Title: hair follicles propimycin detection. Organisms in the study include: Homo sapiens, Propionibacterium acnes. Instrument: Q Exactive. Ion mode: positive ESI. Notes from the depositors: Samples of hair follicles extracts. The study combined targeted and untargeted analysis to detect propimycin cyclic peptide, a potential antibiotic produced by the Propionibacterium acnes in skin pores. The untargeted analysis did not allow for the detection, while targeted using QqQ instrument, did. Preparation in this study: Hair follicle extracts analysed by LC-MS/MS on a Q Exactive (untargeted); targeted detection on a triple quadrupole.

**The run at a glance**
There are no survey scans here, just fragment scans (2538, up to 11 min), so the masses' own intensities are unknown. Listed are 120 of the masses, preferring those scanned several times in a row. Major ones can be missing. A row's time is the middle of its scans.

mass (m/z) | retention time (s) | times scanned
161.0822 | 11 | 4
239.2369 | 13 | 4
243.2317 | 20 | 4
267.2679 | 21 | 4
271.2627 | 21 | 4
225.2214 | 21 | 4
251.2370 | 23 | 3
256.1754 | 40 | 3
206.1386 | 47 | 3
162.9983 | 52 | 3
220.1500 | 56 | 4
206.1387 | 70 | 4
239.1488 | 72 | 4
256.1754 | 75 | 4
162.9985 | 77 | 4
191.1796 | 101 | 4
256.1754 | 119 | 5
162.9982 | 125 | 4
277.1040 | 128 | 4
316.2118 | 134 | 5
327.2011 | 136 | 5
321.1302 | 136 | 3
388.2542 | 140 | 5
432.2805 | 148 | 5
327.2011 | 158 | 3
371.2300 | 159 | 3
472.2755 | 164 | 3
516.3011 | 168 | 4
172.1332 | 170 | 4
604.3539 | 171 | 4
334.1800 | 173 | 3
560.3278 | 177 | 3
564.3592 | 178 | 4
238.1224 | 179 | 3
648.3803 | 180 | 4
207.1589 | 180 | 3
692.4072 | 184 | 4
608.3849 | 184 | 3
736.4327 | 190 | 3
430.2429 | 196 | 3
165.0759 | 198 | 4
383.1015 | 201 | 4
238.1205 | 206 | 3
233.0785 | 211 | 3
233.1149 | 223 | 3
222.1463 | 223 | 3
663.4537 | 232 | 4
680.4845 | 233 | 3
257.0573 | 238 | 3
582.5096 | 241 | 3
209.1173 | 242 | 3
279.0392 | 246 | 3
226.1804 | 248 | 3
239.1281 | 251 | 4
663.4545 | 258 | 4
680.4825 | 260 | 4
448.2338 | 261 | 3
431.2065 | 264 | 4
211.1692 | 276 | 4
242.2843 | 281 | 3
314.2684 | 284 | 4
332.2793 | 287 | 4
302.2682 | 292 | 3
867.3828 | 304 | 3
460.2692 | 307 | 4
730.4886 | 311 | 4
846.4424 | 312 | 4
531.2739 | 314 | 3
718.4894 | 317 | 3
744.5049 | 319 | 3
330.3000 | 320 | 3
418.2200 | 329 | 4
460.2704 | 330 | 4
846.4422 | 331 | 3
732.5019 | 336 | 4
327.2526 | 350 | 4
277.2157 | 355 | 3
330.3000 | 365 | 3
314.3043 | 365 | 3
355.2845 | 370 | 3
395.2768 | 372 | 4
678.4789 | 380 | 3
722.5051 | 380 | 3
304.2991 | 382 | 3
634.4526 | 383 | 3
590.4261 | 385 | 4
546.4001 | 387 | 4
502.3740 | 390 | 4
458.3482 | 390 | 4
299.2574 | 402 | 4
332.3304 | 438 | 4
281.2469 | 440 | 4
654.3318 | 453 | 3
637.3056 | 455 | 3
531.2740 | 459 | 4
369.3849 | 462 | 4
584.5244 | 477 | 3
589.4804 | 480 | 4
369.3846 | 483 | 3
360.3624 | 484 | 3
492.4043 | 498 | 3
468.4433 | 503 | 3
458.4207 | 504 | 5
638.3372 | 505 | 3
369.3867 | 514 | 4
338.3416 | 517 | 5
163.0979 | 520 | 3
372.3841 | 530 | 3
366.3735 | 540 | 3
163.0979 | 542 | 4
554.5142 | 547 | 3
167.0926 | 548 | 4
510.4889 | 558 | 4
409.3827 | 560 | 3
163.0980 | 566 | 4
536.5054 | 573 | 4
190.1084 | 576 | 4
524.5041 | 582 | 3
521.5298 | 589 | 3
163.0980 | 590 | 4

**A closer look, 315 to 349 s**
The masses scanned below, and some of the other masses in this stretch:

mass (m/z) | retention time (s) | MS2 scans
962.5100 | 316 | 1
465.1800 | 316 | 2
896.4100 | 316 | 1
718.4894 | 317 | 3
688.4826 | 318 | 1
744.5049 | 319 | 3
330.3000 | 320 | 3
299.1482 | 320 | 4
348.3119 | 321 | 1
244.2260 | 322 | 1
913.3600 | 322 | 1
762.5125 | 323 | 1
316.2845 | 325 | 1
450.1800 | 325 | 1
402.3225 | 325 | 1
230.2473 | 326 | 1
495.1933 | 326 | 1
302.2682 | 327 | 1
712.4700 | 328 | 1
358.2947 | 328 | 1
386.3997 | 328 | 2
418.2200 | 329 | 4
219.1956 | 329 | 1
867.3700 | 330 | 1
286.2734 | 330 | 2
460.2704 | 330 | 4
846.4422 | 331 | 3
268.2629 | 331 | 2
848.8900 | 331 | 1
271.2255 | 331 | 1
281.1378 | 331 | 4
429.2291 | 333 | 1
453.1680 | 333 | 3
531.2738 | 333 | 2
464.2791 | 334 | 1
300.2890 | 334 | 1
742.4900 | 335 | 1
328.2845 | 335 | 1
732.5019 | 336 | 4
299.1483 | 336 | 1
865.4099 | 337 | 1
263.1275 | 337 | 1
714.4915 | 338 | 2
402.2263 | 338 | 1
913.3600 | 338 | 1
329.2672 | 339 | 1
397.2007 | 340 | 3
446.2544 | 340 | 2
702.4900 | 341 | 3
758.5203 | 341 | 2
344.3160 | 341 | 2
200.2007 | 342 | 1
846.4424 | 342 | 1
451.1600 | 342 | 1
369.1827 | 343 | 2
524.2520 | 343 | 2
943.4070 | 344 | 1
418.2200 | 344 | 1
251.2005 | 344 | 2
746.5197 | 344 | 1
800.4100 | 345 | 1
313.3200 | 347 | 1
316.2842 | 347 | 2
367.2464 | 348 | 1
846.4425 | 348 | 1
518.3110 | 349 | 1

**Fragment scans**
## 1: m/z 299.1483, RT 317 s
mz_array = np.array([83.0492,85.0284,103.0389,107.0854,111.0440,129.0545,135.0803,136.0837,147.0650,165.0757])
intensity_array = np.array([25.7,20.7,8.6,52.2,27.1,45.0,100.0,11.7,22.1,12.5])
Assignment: Likely formula C15H22O6 ([M+H]+, ion C15H23O6+). (p = 0.98).
Annotated peaks: m/z 83.0492 C5H7O+ | m/z 85.0284 C4H5O2+ | m/z 103.0389 C4H7O3+ | m/z 107.0854 C8H11+ | m/z 111.0440 C6H7O2+ | m/z 129.0545 C6H9O3+ | m/z 135.0803 C9H11O+ | m/z 147.0650 C6H11O4+ | m/z 165.0757 C6H13O5+
Structure candidates for C15H22O6 [M+H]+, most likely first: Cc1ccc(C2OCC(O)C(C(O)C(O)CO)O2)cc1C: 9% | Cc1ccc(C2OC(CO)C(O)C(C(O)CO)O2)cc1C: 8% | Cc1ccc(C2OCC(O)C(C(O)C(O)CO)O2)c(C)c1: 6% | something else: 77%

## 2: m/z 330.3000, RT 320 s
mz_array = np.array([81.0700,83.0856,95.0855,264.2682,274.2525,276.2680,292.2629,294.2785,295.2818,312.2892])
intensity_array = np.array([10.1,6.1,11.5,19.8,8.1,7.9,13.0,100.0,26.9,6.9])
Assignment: Ion formula C19H40NO3+; adduct and structure open. (p = 0.99).
Annotated peaks: m/z 81.0700 C6H9+ | m/z 83.0856 C6H11+ | m/z 95.0855 C7H11+ | m/z 264.2682 C18H34N+ | m/z 276.2680 C19H34N+ loss of 3 H2O | m/z 294.2785 C19H36NO+ loss of 2 H2O | m/z 312.2892 C19H38NO2+ loss of H2O

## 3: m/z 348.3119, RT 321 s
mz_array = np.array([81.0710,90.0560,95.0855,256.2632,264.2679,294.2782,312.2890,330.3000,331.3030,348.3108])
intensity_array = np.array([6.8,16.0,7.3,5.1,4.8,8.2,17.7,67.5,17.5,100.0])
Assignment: Likely formula C19H41NO4 ([M+H]+, ion C19H42NO4+). (p = 0.84).
Annotated peaks: m/z 95.0855 C7H11+ | m/z 256.2632 C16H34NO+ loss of C3H8O3 | m/z 264.2679 C18H34N+ | m/z 294.2782 C19H36NO+ loss of 3 H2O | m/z 312.2890 C19H38NO2+ loss of 2 H2O | m/z 330.3000 C19H40NO3+ loss of H2O | m/z 348.3108 C19H42NO4+ (precursor)

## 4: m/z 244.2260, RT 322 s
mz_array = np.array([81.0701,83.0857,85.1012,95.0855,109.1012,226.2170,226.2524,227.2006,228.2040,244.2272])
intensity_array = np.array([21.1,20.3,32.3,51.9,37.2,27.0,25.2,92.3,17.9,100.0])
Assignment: [M+H]+ of C14H29NO2; a weak lead is N-lauroylethanolamine, CCCCCCCCCCCC(=O)NCCO or something close to it. (p = 0.51). Class: Organonitrogen compounds.
Annotated peaks: m/z 81.0701 C6H9+ | m/z 83.0857 C6H11+ | m/z 85.1012 C6H13+ | m/z 95.0855 C7H11+ | m/z 109.1012 C8H13+ | m/z 226.2170 C14H28NO+ loss of H2O | m/z 227.2006 C14H27O2+ loss of NH3 | m/z 244.2272 C14H30NO2+ (precursor)

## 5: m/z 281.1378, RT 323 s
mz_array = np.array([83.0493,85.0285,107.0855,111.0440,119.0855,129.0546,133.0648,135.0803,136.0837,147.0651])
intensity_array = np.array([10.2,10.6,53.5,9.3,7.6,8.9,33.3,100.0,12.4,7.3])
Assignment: Ion formula C15H21O5+; adduct and structure open. (p = 0.99).
Annotated peaks: m/z 83.0493 C5H7O+ | m/z 85.0285 C4H5O2+ | m/z 107.0855 C8H11+ | m/z 111.0440 C6H7O2+ | m/z 119.0855 C9H11+ | m/z 129.0546 C6H9O3+ | m/z 133.0648 C9H9O+ | m/z 135.0803 C9H11O+ | m/z 147.0651 C6H11O4+
Structure candidates for C15H22O6 [M+H-H2O]+, most likely first: Cc1ccc(C2OC(CO)C(O)C(C(O)CO)O2)cc1C: 9% | Cc1ccc(C2OCC(O)C(C(O)C(O)CO)O2)c(C)c1: 5% | something else: 86%

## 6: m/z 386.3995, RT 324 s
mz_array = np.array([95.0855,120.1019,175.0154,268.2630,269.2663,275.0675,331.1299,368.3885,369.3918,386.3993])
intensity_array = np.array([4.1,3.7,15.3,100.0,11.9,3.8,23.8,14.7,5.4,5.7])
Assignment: Tentative composition C24H52NO2+. Much of the strong signal is not assigned to this ion.

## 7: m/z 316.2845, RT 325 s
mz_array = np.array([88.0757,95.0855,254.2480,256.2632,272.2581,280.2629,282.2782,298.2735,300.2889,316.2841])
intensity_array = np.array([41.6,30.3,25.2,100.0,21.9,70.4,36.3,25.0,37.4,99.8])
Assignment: Ion formula C18H38NO3+; adduct and structure open. (p = 0.92).
Annotated peaks: m/z 88.0757 C4H10NO+ | m/z 95.0855 C7H11+ | m/z 254.2480 C16H32NO+ loss of C2H6O2 | m/z 256.2632 C16H34NO+ loss of C2H4O2 | m/z 272.2581 C16H34NO2+ loss of C2H4O | m/z 280.2629 C18H34NO+ loss of 2 H2O | m/z 298.2735 C18H36NO2+ loss of H2O | m/z 316.2841 C18H38NO3+ (precursor)

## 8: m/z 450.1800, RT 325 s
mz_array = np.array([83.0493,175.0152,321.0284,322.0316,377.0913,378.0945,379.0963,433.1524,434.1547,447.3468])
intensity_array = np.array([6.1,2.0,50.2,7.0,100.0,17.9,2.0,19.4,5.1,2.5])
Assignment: Mass differences fit NH3 to 433.1524. Low-mass fragments fit 83.0493 C5H7O+.

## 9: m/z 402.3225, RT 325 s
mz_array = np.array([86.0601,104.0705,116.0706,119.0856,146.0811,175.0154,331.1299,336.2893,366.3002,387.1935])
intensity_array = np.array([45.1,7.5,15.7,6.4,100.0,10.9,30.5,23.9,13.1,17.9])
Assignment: Mass differences fit 2 H2O to 366.3002. Low-mass fragments fit 146.0811 C6H12NO3+, 119.0856 C9H11+, 116.0706 C5H10NO2+, 104.0705 C4H10NO2+, 86.0601 C4H8NO+.

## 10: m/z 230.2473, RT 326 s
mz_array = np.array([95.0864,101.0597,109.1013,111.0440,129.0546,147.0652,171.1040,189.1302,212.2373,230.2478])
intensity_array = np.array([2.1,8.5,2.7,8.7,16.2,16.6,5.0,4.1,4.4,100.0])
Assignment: Ion formula C14H32NO+; adduct and structure open.

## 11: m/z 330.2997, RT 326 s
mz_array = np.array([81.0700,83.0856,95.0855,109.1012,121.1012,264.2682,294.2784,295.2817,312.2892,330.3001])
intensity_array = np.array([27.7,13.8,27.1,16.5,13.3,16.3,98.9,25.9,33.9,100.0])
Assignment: Comes out with scan 3, and together they fit one molecule, C19H41NO4, as [M+H]+ there and [M+H-H2O]+ here. The ion is then C19H40NO3+.
Annotated peaks: m/z 81.0700 C6H9+ | m/z 83.0856 C6H11+ | m/z 95.0855 C7H11+ | m/z 109.1012 C8H13+ | m/z 264.2682 C18H34N+ | m/z 294.2784 C19H36NO+ loss of 2 H2O | m/z 312.2892 C19H38NO2+ loss of H2O | m/z 330.3001 C19H40NO3+ (precursor)

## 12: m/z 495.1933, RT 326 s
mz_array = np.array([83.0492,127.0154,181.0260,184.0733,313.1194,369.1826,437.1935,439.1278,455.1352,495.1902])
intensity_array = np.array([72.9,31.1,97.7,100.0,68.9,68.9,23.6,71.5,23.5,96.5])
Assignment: Low-mass fragments fit 83.0492 C5H7O+.

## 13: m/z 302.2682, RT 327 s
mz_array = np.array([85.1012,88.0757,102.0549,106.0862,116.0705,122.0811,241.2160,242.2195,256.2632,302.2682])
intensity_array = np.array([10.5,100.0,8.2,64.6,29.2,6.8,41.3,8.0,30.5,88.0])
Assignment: Likely formula C17H35NO3 ([M+H]+, ion C17H36NO3+). (p = 0.95). Class: Fatty Acyls.
Annotated peaks: m/z 85.1012 C6H13+ | m/z 88.0757 C4H10NO+ | m/z 102.0549 C4H8NO2+ | m/z 106.0862 C4H12NO2+ | m/z 116.0705 C5H10NO2+ | m/z 122.0811 C4H12NO3+ | m/z 241.2160 C15H29O2+ loss of C2H7NO | m/z 256.2632 C16H34NO+ loss of CH2O2 | m/z 302.2682 C17H36NO3+ (precursor)
Structure candidates for C17H35NO3 [M+H]+, most likely first: N,N-bis(2-hydroxyethyl)tridecanamide, CCCCCCCCCCCCC(=O)N(CCO)CCO: 48% | 2-(2-hydroxyethylamino)ethyl tridecanoate, CCCCCCCCCCCCC(=O)OCCNCCO: 6% | something else: 46%

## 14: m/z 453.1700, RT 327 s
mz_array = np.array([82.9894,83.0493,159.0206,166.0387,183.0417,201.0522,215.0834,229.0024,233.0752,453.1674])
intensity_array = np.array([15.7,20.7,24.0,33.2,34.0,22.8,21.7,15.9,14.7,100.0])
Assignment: Low-mass fragments fit 83.0493 C5H7O+.

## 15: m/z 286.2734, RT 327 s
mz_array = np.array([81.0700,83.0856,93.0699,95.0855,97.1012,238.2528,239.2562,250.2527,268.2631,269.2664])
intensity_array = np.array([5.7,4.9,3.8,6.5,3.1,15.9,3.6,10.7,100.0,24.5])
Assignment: Ion formula C17H36NO2+; adduct and structure open. (p = 1.00). Class: Organooxygen compounds.
Annotated peaks: m/z 81.0700 C6H9+ | m/z 83.0856 C6H11+ | m/z 95.0855 C7H11+ | m/z 238.2528 C16H32N+ loss of CH4O2 | m/z 250.2527 C17H32N+ loss of 2 H2O | m/z 268.2631 C17H34NO+ loss of H2O

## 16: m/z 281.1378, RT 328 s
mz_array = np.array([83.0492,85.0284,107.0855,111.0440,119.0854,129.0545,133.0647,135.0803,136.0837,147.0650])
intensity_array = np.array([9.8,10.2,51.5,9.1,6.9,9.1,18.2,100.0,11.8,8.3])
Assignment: Ion formula C15H21O5+; adduct and structure open. (p = 0.99).
Annotated peaks: m/z 83.0492 C5H7O+ | m/z 85.0284 C4H5O2+ | m/z 107.0855 C8H11+ | m/z 111.0440 C6H7O2+ | m/z 119.0854 C9H11+ | m/z 129.0545 C6H9O3+ | m/z 133.0647 C9H9O+ | m/z 135.0803 C9H11O+ | m/z 147.0650 C6H11O4+
Structure candidates for C15H22O6 [M+H-H2O]+, most likely first: Cc1ccc(C2OC(CO)C(O)C(C(O)CO)O2)cc1C: 9% | Cc1ccc(C2OCC(O)C(C(O)C(O)CO)O2)c(C)c1: 5% | something else: 86%

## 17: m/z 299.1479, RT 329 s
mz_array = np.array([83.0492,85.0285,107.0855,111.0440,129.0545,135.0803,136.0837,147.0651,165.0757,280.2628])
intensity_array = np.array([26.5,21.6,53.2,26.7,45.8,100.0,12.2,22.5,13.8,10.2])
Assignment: Likely formula C15H22O6 ([M+H]+, ion C15H23O6+). (p = 0.97).
Annotated peaks: m/z 83.0492 C5H7O+ | m/z 85.0285 C4H5O2+ | m/z 107.0855 C8H11+ | m/z 111.0440 C6H7O2+ | m/z 129.0545 C6H9O3+ | m/z 135.0803 C9H11O+ | m/z 147.0651 C6H11O4+ | m/z 165.0757 C6H13O5+
Structure candidates for C15H22O6 [M+H]+, most likely first: Cc1ccc(C2OCC(O)C(C(O)C(O)CO)O2)cc1C: 9% | Cc1ccc(C2OC(CO)C(O)C(C(O)CO)O2)cc1C: 8% | Cc1ccc(C2OCC(O)C(C(O)C(O)CO)O2)c(C)c1: 6% | something else: 77%

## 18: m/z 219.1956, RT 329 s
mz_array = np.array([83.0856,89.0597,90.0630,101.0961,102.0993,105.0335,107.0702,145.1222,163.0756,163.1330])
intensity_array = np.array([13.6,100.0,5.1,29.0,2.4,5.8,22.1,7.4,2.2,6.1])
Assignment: [M+H]+ of C12H26O3; best candidate, uncertain: 1-[2-(2-butoxyethoxy)ethoxy]butane, CCCCOCCOCCOCCCC. (p = 0.64). Class: Organooxygen compounds.
Annotated peaks: m/z 83.0856 C6H11+ | m/z 101.0961 C6H13O+ | m/z 107.0702 C4H11O3+ | m/z 145.1222 C8H17O2+ loss of C4H10O | m/z 163.1330 C8H19O3+ loss of C4H8
Structure candidates for C12H26O3 [M+H]+, most likely first: 1-[2-(2-butoxyethoxy)ethoxy]butane, CCCCOCCOCCOCCCC: 64% | something else: 36%

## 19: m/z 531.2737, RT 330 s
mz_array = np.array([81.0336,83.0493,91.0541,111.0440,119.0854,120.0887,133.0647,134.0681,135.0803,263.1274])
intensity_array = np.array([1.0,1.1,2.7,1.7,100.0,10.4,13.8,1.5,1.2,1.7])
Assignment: Low-mass fragments fit 119.0854 C9H11+. Candidate ion formulas, none certain: C25H43N2O8S+ 0.14.

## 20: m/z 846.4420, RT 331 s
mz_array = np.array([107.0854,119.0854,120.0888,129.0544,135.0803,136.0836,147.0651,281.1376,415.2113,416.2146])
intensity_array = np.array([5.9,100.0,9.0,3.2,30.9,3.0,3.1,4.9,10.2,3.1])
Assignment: Tentative composition C48H64NO12+. This ion alone may not settle the call. (p = 0.69).
Annotated peaks: m/z 107.0854 C8H11+ | m/z 119.0854 C9H11+ | m/z 135.0803 C9H11O+ | m/z 281.1376 C15H21O5+ | m/z 415.2113 C24H31O6+

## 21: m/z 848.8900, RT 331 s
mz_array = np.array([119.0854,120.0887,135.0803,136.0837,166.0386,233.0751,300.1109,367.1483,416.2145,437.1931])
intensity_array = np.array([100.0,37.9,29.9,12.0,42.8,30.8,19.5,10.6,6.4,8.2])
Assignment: Low-mass fragments fit 119.0854 C9H11+.

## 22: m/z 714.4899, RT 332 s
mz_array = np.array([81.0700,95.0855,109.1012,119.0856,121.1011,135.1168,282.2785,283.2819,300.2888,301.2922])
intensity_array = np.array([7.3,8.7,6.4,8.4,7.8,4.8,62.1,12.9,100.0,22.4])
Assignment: Low-mass fragments fit 119.0856 C9H11+, 109.1012 C8H13+, 95.0855 C7H11+, 81.0700 C6H9+. Candidate ion formulas, none certain: C37H68N3O10+ 0.12; C49H64NO3+ 0.09.

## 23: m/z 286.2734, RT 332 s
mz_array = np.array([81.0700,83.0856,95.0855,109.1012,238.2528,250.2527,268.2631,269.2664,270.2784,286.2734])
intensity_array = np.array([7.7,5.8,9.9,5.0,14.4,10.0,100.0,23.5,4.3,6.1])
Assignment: Likely formula C17H35NO2 ([M+H]+, ion C17H36NO2+). (p = 0.97). Class: Organooxygen compounds.
Annotated peaks: m/z 81.0700 C6H9+ | m/z 83.0856 C6H11+ | m/z 95.0855 C7H11+ | m/z 109.1012 C8H13+ | m/z 238.2528 C16H32N+ loss of CH4O2 | m/z 250.2527 C17H32N+ loss of 2 H2O | m/z 268.2631 C17H34NO+ loss of H2O | m/z 286.2734 C17H36NO2+ (precursor)

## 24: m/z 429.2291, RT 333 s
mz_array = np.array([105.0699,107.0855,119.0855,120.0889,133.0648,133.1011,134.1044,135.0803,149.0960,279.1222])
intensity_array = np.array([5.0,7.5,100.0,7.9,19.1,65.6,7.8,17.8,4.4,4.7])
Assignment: Tentative composition C25H33O6+. This scan alone may not settle the call. (p = 0.67).
Annotated peaks: m/z 105.0699 C8H9+ | m/z 107.0855 C8H11+ | m/z 119.0855 C9H11+ | m/z 133.0648 C9H9O+ | m/z 133.1011 C10H13+ | m/z 135.0803 C9H11O+ | m/z 149.0960 C10H13O+ | m/z 279.1222 C15H19O5+

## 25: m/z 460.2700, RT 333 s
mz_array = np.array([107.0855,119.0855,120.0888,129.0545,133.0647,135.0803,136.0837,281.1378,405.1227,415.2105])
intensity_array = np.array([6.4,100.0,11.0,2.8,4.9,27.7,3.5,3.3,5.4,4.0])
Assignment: Low-mass fragments fit 119.0855 C9H11+, 107.0855 C8H11+. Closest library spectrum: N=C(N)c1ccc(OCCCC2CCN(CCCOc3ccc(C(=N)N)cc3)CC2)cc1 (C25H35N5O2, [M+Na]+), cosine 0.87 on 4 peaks; too weak to name it.

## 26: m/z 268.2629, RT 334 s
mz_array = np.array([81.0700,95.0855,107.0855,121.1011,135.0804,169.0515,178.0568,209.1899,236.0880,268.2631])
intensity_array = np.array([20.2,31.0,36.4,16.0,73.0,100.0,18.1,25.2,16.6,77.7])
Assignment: Appears at about the same time as scan 23, and the two masses fit one molecule, C17H35NO2, as [M+H]+ there and [M+H-H2O]+ here. Without that clue: Mass differences fit C3H9N to 209.1899. Low-mass fragments fit 95.0855 C7H11+, 81.0700 C6H9+.

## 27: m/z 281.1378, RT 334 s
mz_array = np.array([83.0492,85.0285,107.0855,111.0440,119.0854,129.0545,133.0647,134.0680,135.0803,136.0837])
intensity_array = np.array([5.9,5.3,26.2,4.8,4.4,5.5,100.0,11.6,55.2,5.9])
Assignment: Ion formula C15H21O5+; adduct and structure open. (p = 0.99).
Annotated peaks: m/z 83.0492 C5H7O+ | m/z 85.0285 C4H5O2+ | m/z 107.0855 C8H11+ | m/z 111.0440 C6H7O2+ | m/z 119.0854 C9H11+ | m/z 129.0545 C6H9O3+ | m/z 133.0647 C9H9O+ | m/z 135.0803 C9H11O+

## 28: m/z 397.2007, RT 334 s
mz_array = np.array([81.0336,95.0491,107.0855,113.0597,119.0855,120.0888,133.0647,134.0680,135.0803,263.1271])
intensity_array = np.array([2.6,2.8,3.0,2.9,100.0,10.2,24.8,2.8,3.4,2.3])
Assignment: Ion formula C24H29O5+; adduct and structure open. (p = 0.96).
Annotated peaks: m/z 119.0855 C9H11+ | m/z 133.0647 C9H9O+
Structure candidates for C24H30O6 [M+H-H2O]+, most likely first: Dimethyldibenzylidene sorbitol, Cc1ccc(C2OC3COC(c4ccc(C)c(C)c4)OC3C(C(O)CO)O2)cc1C: 21% | Cc1ccc(C)c(C2OC3COC(c4cc(C)ccc4C)OC3C(C(O)CO)O2)c1: 7% | something else: 72%

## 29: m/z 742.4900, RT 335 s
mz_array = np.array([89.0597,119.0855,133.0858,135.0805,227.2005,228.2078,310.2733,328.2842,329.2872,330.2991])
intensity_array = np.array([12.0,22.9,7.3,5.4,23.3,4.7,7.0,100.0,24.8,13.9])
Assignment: Low-mass fragments fit 119.0855 C9H11+, 89.0597 C4H9O2+.

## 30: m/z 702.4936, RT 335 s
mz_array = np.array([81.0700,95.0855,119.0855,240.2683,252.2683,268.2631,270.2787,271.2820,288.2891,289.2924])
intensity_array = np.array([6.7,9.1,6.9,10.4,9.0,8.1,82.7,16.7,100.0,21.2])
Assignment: Low-mass fragments fit 119.0855 C9H11+, 95.0855 C7H11+, 81.0700 C6H9+. Candidate ion formulas, none certain: C41H68NO8+ 0.29.

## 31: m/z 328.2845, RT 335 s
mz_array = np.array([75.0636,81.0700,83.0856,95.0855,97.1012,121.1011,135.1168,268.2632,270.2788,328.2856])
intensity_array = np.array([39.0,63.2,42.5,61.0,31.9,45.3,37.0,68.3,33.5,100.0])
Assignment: Tentative composition C19H38NO3+. (p = 0.84).
Annotated peaks: m/z 81.0700 C6H9+ | m/z 83.0856 C6H11+ | m/z 95.0855 C7H11+ | m/z 97.1012 C7H13+ | m/z 268.2632 C17H34NO+ loss of C2H4O2 | m/z 270.2788 C17H36NO+ loss of C2H2O2 | m/z 328.2856 C19H38NO3+ (precursor)

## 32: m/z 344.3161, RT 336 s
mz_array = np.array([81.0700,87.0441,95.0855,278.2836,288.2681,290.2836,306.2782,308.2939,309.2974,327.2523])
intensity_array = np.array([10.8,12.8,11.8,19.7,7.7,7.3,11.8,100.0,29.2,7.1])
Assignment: Ion formula C20H42NO3+; adduct and structure open. (p = 1.00).
Annotated peaks: m/z 81.0700 C6H9+ | m/z 87.0441 C4H7O2+ | m/z 95.0855 C7H11+ | m/z 278.2836 C19H36N+ | m/z 290.2836 C20H36N+ loss of 3 H2O | m/z 308.2939 C20H38NO+ loss of 2 H2O

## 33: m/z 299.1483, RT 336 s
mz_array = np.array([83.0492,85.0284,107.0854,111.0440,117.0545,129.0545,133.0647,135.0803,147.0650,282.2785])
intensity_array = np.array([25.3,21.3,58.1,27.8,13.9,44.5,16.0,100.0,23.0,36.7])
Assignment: Likely formula C15H22O6 ([M+H]+, ion C15H23O6+). (p = 0.94).
Annotated peaks: m/z 83.0492 C5H7O+ | m/z 85.0284 C4H5O2+ | m/z 107.0854 C8H11+ | m/z 111.0440 C6H7O2+ | m/z 117.0545 C5H9O3+ | m/z 129.0545 C6H9O3+ | m/z 133.0647 C9H9O+ | m/z 135.0803 C9H11O+ | m/z 147.0650 C6H11O4+
Structure candidates for C15H22O6 [M+H]+, most likely first: Cc1ccc(C2OCC(O)C(C(O)C(O)CO)O2)cc1C: 8% | Cc1ccc(C2OC(CO)C(O)C(C(O)CO)O2)cc1C: 8% | Cc1ccc(C2OCC(O)C(C(O)C(O)CO)O2)c(C)c1: 6% | something else: 78%

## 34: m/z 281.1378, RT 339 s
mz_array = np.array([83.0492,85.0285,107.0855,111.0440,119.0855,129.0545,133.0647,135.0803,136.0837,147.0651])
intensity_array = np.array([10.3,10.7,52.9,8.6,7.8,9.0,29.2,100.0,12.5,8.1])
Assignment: Ion formula C15H21O5+; adduct and structure open. (p = 0.99).
Annotated peaks: m/z 83.0492 C5H7O+ | m/z 85.0285 C4H5O2+ | m/z 107.0855 C8H11+ | m/z 111.0440 C6H7O2+ | m/z 119.0855 C9H11+ | m/z 129.0545 C6H9O3+ | m/z 133.0647 C9H9O+ | m/z 135.0803 C9H11O+ | m/z 147.0651 C6H11O4+
Structure candidates for C15H22O6 [M+H-H2O]+, most likely first: Cc1ccc(C2OC(CO)C(O)C(C(O)CO)O2)cc1C: 9% | Cc1ccc(C2OCC(O)C(C(O)C(O)CO)O2)c(C)c1: 5% | something else: 86%

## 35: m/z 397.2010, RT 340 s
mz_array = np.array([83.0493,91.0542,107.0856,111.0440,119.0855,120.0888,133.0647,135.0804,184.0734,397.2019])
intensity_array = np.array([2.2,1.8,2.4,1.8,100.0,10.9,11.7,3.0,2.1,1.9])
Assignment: Ion formula C24H29O5+; adduct and structure open. (p = 0.96).
Annotated peaks: m/z 119.0855 C9H11+ | m/z 133.0647 C9H9O+ | m/z 397.2019 C24H29O5+ (precursor)
Structure candidates for C24H30O6 [M+H-H2O]+, most likely first: Dimethyldibenzylidene sorbitol, Cc1ccc(C2OC3COC(c4ccc(C)c(C)c4)OC3C(C(O)CO)O2)cc1C: 21% | Cc1ccc(C)c(C2OC3COC(c4cc(C)ccc4C)OC3C(C(O)CO)O2)c1: 7% | something else: 72%

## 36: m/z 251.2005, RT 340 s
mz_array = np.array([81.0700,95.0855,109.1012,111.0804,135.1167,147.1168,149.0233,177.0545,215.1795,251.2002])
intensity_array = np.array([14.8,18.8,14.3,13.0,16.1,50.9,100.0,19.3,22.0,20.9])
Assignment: Ion formula C16H27O2+; adduct and structure open. (p = 1.00).
Annotated peaks: m/z 81.0700 C6H9+ | m/z 95.0855 C7H11+ | m/z 109.1012 C8H13+ | m/z 111.0804 C7H11O+ | m/z 147.1168 C11H15+ | m/z 215.1795 C16H23+ loss of 2 H2O | m/z 251.2002 C16H27O2+ (precursor)

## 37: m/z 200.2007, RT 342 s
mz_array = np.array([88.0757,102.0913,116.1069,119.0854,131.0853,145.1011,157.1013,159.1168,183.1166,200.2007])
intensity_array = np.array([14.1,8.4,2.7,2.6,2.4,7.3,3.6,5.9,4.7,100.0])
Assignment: Ion formula C12H26NO+; adduct and structure open. This scan alone may not settle the call.

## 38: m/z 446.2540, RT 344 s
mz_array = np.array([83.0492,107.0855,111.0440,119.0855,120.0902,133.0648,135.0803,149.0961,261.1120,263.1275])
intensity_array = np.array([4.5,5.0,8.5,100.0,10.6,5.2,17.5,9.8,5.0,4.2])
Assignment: Likely formula C25H32O6 ([M+NH4]+, ion C25H36NO6+). (p = 0.87).
Annotated peaks: m/z 83.0492 C5H7O+ | m/z 107.0855 C8H11+ | m/z 111.0440 C6H7O2+ | m/z 119.0855 C9H11+ | m/z 133.0648 C9H9O+ | m/z 135.0803 C9H11O+ | m/z 149.0961 C10H13O+ | m/z 261.1120 C15H17O4+ | m/z 263.1275 C15H19O4+
Structure candidates for C25H32O6 [M+NH4]+, most likely first: Cc1ccc(C2OC(C(O)CO)C3OC(c4ccc(C)c(C)c4)OC(C)C3O2)cc1C: 13% | Cc1ccc(C2OC3COC(c4ccc(C(C)C)cc4)OC3C(C(O)CO)O2)cc1C: 9% | Cc1ccc(C2OCC3OC(c4ccc(C(C)C)cc4)OC(C(O)CO)C3O2)cc1C: 5% | something else: 73%

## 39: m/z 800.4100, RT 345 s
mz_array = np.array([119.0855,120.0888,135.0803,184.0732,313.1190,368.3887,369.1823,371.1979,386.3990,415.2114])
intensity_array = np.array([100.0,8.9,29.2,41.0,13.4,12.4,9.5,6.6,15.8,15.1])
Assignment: Low-mass fragments fit 119.0855 C9H11+.

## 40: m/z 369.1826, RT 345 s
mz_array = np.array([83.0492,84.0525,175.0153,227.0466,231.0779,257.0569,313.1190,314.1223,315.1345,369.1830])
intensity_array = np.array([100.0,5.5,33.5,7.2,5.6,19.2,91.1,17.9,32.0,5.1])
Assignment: Mass differences fit C4H8 to 313.1190. Low-mass fragments fit 83.0492 C5H7O+. Candidate ion formulas, none certain: C19H30O5P+ 0.47.

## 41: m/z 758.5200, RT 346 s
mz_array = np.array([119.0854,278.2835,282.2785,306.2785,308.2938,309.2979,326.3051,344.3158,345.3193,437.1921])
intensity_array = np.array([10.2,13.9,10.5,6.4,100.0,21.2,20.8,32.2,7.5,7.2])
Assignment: Low-mass fragments fit 119.0854 C9H11+.

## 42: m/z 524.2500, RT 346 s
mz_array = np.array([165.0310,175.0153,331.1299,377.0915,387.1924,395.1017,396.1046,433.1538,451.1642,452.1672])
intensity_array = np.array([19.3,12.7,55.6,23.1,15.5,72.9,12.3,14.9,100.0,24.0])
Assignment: No annotation.

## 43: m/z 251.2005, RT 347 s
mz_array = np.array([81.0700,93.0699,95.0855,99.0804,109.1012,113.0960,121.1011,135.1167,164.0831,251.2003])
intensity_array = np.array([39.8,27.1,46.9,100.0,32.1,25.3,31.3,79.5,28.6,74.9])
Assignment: Ion formula C16H27O2+; adduct and structure open. (p = 1.00).
Annotated peaks: m/z 81.0700 C6H9+ | m/z 93.0699 C7H9+ | m/z 95.0855 C7H11+ | m/z 99.0804 C6H11O+ | m/z 109.1012 C8H13+ | m/z 113.0960 C7H13O+ | m/z 251.2003 C16H27O2+ (precursor)

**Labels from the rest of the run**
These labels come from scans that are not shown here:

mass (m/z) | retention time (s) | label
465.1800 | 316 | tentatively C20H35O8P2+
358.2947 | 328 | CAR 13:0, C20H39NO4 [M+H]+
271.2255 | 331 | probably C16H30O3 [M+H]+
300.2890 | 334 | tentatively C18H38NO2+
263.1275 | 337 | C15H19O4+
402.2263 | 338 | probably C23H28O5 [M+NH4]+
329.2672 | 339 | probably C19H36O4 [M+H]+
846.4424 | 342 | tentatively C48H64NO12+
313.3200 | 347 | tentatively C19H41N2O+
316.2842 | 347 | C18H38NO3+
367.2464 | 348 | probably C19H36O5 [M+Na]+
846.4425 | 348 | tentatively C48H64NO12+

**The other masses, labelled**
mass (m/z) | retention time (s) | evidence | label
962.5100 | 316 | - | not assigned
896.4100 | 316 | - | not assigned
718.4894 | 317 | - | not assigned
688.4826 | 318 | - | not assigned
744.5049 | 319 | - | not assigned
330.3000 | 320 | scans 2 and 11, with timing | probably [M+H-H2O]+ of the molecule that gives 348.3119 (C19H41NO4)
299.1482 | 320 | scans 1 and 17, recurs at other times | probably C15H22O6 [M+H]+ (perhaps background, or a peak's tail)
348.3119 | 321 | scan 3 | probably C19H41NO4 [M+H]+
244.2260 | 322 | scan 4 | tentatively N-lauroylethanolamine or an isomer, C14H29NO2 [M+H]+
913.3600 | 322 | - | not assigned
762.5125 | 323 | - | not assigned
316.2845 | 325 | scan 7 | C18H38NO3+
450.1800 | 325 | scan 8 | not assigned
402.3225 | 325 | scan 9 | not assigned
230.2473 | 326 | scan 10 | probably C14H32NO+
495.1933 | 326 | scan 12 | not assigned
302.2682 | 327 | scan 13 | probably C17H35NO3 [M+H]+
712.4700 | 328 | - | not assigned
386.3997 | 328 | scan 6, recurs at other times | tentatively C24H52NO2+ (the spectrum may be mixed) (perhaps background, or a peak's tail)
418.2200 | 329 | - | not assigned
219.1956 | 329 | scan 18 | tentatively 1-[2-(2-butoxyethoxy)ethoxy]butane, C12H26O3 [M+H]+, usually a lab contaminant
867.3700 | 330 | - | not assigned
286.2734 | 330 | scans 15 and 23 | probably C17H35NO2 [M+H]+
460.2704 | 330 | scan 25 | not assigned
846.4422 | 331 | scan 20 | tentatively C48H64NO12+
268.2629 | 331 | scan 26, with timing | probably [M+H-H2O]+ of the molecule that gives 286.2734 (C17H35NO2)
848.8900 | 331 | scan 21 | not assigned
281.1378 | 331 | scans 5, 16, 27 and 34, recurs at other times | C15H21O5+ (perhaps background, or a peak's tail)
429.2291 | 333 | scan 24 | tentatively C25H33O6+
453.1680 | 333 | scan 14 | not assigned
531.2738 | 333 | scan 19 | not assigned
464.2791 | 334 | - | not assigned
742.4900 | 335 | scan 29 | not assigned
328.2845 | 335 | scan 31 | tentatively C19H38NO3+
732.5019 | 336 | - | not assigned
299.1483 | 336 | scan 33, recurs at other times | probably C15H22O6 [M+H]+ (perhaps background, or a peak's tail)
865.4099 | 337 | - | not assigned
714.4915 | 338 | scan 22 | not assigned
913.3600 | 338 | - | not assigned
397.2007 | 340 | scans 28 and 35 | C24H29O5+
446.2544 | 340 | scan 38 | probably C25H32O6 [M+NH4]+
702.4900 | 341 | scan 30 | not assigned
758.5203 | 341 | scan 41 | not assigned
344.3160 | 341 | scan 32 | C20H42NO3+
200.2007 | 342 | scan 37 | probably C12H26NO+
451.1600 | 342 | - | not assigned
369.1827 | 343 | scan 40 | not assigned
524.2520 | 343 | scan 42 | not assigned
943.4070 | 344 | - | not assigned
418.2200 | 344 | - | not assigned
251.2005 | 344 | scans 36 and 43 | C16H27O2+
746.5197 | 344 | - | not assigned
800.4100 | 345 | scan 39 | not assigned
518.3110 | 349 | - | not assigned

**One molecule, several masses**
- At 321 s, 2 masses probably come from one molecule, C19H41NO4: 348.3119 [M+H]+ and 330.3000 [M+H-H2O]+.
- At 330 s, 2 masses probably come from one molecule, C17H35NO2: 286.2734 [M+H]+ and 268.2629 [M+H-H2O]+.